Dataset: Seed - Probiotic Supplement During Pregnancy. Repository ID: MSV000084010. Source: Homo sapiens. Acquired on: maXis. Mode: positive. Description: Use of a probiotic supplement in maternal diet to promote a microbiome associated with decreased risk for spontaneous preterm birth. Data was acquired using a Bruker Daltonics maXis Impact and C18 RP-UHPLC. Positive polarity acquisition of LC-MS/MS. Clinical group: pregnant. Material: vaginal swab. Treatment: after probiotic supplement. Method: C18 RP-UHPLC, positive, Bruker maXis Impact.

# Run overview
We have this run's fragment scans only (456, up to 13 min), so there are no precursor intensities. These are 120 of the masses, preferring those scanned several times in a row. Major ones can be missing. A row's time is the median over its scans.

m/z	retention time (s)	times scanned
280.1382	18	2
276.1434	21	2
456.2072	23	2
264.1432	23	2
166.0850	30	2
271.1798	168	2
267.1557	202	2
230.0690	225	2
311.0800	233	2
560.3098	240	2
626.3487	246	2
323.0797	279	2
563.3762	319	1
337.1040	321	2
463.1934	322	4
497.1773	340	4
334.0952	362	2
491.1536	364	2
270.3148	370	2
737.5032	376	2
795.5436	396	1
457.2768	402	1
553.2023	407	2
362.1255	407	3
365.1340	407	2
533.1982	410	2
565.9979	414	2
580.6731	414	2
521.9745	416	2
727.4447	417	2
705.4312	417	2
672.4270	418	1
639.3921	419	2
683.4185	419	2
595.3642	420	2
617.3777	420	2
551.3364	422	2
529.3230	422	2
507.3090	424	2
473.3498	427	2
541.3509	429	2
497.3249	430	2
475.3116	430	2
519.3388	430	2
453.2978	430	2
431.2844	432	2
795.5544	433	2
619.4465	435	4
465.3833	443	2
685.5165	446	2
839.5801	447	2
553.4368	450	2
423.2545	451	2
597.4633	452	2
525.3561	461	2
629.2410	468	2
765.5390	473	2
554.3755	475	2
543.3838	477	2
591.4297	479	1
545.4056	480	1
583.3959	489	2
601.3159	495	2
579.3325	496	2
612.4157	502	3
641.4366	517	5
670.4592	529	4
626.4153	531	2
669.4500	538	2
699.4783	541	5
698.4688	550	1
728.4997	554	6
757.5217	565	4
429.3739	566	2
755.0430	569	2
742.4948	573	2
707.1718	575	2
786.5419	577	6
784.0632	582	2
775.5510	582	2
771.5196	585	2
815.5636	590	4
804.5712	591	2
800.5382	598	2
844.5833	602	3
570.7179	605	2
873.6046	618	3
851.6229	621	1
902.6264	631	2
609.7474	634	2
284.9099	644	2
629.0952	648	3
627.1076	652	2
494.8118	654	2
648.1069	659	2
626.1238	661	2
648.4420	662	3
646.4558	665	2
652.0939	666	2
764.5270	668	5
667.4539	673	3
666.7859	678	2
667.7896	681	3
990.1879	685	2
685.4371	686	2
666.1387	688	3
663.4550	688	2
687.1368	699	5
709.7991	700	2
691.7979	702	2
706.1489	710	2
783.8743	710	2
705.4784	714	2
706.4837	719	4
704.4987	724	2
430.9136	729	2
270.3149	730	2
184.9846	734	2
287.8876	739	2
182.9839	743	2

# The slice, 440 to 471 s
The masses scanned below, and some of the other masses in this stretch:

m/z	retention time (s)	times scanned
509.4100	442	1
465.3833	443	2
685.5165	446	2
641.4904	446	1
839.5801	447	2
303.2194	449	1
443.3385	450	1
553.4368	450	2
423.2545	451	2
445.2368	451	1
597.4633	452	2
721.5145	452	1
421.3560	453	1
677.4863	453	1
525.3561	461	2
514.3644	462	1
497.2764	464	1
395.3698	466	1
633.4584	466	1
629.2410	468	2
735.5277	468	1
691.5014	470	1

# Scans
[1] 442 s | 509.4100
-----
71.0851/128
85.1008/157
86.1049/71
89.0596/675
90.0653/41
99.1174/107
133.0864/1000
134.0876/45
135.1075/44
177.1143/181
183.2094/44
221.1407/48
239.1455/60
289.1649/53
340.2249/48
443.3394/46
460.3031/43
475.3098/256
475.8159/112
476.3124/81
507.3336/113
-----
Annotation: Tentative composition C27H57O8+. Estimated probability 0.52.
Chance of each structure for C27H56O8 [M+H]+: CCCCCCCCCCCCCOCCOCCOCCOCCOCCOCCOCCO 0.20; CC(C)CCCCCCCCCCOCCOCCOCCOCCOCCOCCOCCO 0.04; something else 0.76
Peaks: 443.3394 C25H47O6+; 183.2094 C13H27+; 99.1174 C7H15+; 85.1008 C6H13+; 71.0851 C5H11+

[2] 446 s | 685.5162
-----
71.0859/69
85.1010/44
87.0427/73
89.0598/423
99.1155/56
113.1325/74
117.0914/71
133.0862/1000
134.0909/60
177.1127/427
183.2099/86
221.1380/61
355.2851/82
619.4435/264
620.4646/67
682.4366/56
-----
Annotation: C35H73O12+; most likely C35H72O12 as [M+H]+. No structure assigned. A better scan would help confirm this. Estimated probability 0.78.
Chance of each structure for C35H72O12 [M+H]+: CCCCCCCCCCCCCOCCOCCOCCOCCOCCOCCOCCOCCOCCOCCOCCO 0.30; CC(C)CCCCCCCCCCOCCOCCOCCOCCOCCOCCOCCOCCOCCOCCOCCO 0.04; something else 0.66
Peaks: 619.4435 C33H63O10+; 355.2851 C21H39O4+; 221.1380 C10H21O5+; 183.2099 C13H27+; 177.1127 C8H17O4+; 133.0862 C6H13O3+; 117.0914 C6H13O2+; 113.1325 C8H17+; 99.1155 C7H15+; 89.0598 C4H9O2+; 87.0427 C4H7O2+; 85.1010 C6H13+; 71.0859 C5H11+

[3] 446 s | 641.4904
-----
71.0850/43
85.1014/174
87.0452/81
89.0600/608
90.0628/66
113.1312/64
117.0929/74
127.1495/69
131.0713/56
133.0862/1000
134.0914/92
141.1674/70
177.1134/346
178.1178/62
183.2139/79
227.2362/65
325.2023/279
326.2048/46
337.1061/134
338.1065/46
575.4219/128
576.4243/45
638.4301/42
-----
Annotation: C33H69O11+; most likely C33H68O11 as [M+H]+. No structure assigned. Estimated probability 0.81. Likely class: Organooxygen compounds. A better scan would help confirm this.
Chance of each structure for C33H68O11 [M+H]+: C13-Alcohol-10-ethoxylate, CCCCCCCCCCCCCOCCOCCOCCOCCOCCOCCOCCOCCOCCOCCO 0.24; something else 0.76
Peaks: 575.4219 C31H59O9+; 325.2023 C18H29O5+; 227.2362 C15H31O+; 177.1134 C8H17O4+; 133.0862 C6H13O3+; 131.0713 C6H11O3+; 127.1495 C9H19+; 117.0929 C6H13O2+; 113.1312 C8H17+; 89.0600 C4H9O2+; 87.0452 C4H7O2+; 85.1014 C6H13+; 71.0850 C5H11+

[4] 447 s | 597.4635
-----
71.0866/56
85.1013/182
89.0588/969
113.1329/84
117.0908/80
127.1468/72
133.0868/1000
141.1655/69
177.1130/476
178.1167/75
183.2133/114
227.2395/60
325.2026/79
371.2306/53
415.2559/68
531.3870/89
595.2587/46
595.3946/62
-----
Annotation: C31H65O10+; most likely C31H64O10 as [M+H]+. No structure assigned. A better scan would help confirm this. Estimated probability 0.74.
Chance of each structure for C31H64O10 [M+H]+: CCCCCCCCCCCCCOCCOCCOCCOCCOCCOCCOCCOCCOCCO 0.21; CC(C)CCCCCCCCCCOCCOCCOCCOCCOCCOCCOCCOCCOCCO 0.03; something else 0.76
Peaks: 531.3870 C29H55O8+; 415.2559 C18H39O10+; 371.2306 C16H35O9+; 325.2026 C18H29O5+; 227.2395 C15H31O+; 177.1130 C8H17O4+; 141.1655 C10H21+; 133.0868 C6H13O3+; 127.1468 C9H19+; 117.0908 C6H13O2+; 113.1329 C8H17+; 89.0588 C4H9O2+; 85.1013 C6H13+; 71.0866 C5H11+

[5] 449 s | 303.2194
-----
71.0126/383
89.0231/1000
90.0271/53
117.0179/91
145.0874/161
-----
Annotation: C16H31O5+; most likely C16H30O5 as [M+H]+. No structure assigned. A better scan would help confirm this. Estimated probability 0.85.
Chance of each structure for C16H30O5 [M+H]+: dibutyl 2-butoxybutanedioate, CCCCOC(=O)CC(OCCCC)C(=O)OCCCC 0.47; bis(2-methylpropyl) 2-(2-methylpropoxy)butanedioate, CC(C)COC(=O)CC(OCC(C)C)C(=O)OCC(C)C 0.08; something else 0.45
Peaks: 145.0874 C7H13O3+; 117.0179 C4H5O4+; 89.0231 C3H5O3+; 71.0126 C3H3O2+

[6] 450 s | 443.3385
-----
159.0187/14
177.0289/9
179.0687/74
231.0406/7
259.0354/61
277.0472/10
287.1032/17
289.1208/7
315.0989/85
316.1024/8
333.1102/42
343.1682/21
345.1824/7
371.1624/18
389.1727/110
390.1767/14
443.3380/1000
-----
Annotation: Tentative composition C23H48NaO6+. This ion alone may not settle the call.

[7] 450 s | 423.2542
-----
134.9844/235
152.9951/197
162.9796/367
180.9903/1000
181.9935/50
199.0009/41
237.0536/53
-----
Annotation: [M+H]+ of C20H39O7P; best candidate, uncertain: dibutyl 2-dibutoxyphosphorylbutanedioate, CCCCOC(=O)CC(C(=O)OCCCC)P(=O)(OCCCC)OCCCC. Estimated probability 0.64. Likely class: Organic phosphonic acids and derivatives.
Chance of each structure for C20H39O7P [M+H]+: dibutyl 2-dibutoxyphosphorylbutanedioate, CCCCOC(=O)CC(C(=O)OCCCC)P(=O)(OCCCC)OCCCC 0.64; something else 0.36
Peaks: 237.0536 C8H14O6P+; 180.9903 C4H6O6P+; 162.9796 C4H4O5P+; 152.9951 C3H6O5P+; 134.9844 C3H4O4P+

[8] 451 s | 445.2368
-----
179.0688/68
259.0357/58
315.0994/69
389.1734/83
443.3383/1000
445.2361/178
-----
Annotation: Elutes with scan 7, and the two masses fit one molecule, C20H39O7P, as [M+H]+ there and [M+Na]+ here. That would make the ion C20H39NaO7P+.

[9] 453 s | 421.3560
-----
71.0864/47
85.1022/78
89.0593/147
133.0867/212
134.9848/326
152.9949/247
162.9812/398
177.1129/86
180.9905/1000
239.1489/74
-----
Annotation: Tentative composition C23H49O6+. Some main peaks are unassigned, so the spectrum may be mixed.

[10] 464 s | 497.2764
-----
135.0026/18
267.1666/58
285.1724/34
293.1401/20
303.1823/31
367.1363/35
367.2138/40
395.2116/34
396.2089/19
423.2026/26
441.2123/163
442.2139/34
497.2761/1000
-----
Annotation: C28H42NaO4S+; most likely C28H42O4S as [M+Na]+. No structure assigned. A better scan would help confirm this. Estimated probability 0.70.
Chance of each structure for C28H42O4S [M+Na]+: Lunacalcipol, C=C1C(=CC=C2CCCC3(C)C(C(C)CC=CS(=O)(=O)C(C)(C)C)=CCC23)CC(O)CC1O 0.37; something else 0.63
Peaks: 497.2761 C28H42NaO4S+ (precursor); 441.2123 C24H34NaO4S+ loss of C4H8; 367.2138 C24H31OS+; 367.1363 C20H24NaO3S+

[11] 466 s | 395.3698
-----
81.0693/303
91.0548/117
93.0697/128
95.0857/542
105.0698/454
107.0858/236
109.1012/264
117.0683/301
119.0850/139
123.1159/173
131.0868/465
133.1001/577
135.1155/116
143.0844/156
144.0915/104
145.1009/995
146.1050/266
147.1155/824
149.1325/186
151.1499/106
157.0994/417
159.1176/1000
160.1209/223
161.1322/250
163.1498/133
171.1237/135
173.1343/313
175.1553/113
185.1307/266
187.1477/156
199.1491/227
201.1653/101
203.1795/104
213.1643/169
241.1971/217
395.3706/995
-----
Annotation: Tentative composition C29H47+. Estimated probability 0.88. Likely class: Steroids and steroid derivatives.
Chance of each structure: Ikshusterol, CCC(CCC(C)C1CCC2C3C(O)C=C4CC(O)CCC4(C)C3CCC12C)C(C)C as [M+H-2H2O]+ 0.19; Stigmast-4-ene-3,6-diol, CCC(CCC(C)C1CCC2C3CC(O)C4=CC(O)CCC4(C)C3CCC12C)C(C)C as [M+H-2H2O]+ 0.04; CCC(CCC(C)C1CCC2C3C=CC4=CC=CCC4(C)C3CCC12C)C(C)C as [M+H]+ 0.04; something else 0.73
Peaks: 395.3706 C29H47+ (precursor); 241.1971 C18H25+; 213.1643 C16H21+; 203.1795 C15H23+; 201.1653 C15H21+; 199.1491 C15H19+; 187.1477 C14H19+; 185.1307 C14H17+; 173.1343 C13H17+; 163.1498 C12H19+; 161.1322 C12H17+; 159.1176 C12H15+; 151.1499 C11H19+; 149.1325 C11H17+; 147.1155 C11H15+; 145.1009 C11H13+; 143.0844 C11H11+; 135.1155 C10H15+; 133.1001 C10H13+; 131.0868 C10H11+; 123.1159 C9H15+; 119.0850 C9H11+; 117.0683 C9H9+; 109.1012 C8H13+; 107.0858 C8H11+; 105.0698 C8H9+; 95.0857 C7H11+; 93.0697 C7H9+; 91.0548 C7H7+; 81.0693 C6H9+

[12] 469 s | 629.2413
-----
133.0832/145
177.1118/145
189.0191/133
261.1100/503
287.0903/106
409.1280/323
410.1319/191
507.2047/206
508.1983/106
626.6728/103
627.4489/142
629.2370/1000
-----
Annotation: Tentative composition C34H38NaO10+. Estimated probability 0.65.

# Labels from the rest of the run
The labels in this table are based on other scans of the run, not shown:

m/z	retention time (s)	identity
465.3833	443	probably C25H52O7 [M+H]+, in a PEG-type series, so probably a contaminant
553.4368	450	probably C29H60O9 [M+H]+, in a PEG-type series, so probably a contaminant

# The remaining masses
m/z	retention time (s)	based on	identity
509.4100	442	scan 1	tentatively C27H57O8+, in a PEG-type series, so probably a contaminant
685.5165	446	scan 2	probably C35H72O12 [M+H]+, in a PEG-type series, so probably a contaminant
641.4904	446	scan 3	probably C33H68O11 [M+H]+, in a PEG-type series, so probably a contaminant
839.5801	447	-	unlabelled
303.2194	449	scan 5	probably C16H30O5 [M+H]+
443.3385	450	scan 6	tentatively C23H48NaO6+
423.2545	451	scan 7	tentatively dibutyl 2-dibutoxyphosphorylbutanedioate, C20H39O7P [M+H]+, usually a lab contaminant
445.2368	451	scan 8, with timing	probably [M+Na]+ of the molecule that gives 423.2545 (tentatively dibutyl 2-dibutoxyphosphorylbutanedioate), usually a lab contaminant
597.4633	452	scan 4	probably C31H64O10 [M+H]+, in a PEG-type series, so probably a contaminant
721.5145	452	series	likely a PEG-type polymer or detergent, in a series 44.026 Da apart in neutral mass
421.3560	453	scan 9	tentatively C23H49O6+ (the spectrum may be mixed), in a PEG-type series, so probably a contaminant
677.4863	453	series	likely a PEG-type polymer or detergent, in a series 44.026 Da apart in neutral mass
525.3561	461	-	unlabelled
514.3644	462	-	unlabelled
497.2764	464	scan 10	probably C28H42O4S [M+Na]+
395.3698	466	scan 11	tentatively C29H47+
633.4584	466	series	likely a PEG-type polymer or detergent, in a series 44.026 Da apart in neutral mass
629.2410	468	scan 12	tentatively C34H38NaO10+
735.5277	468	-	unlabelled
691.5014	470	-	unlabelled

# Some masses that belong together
- At 451 s, 2 masses probably come from one molecule, tentatively dibutyl 2-dibutoxyphosphorylbutanedioate (C20H39O7P), usually a lab contaminant: 423.2545 [M+H]+ and 445.2368 [M+Na]+.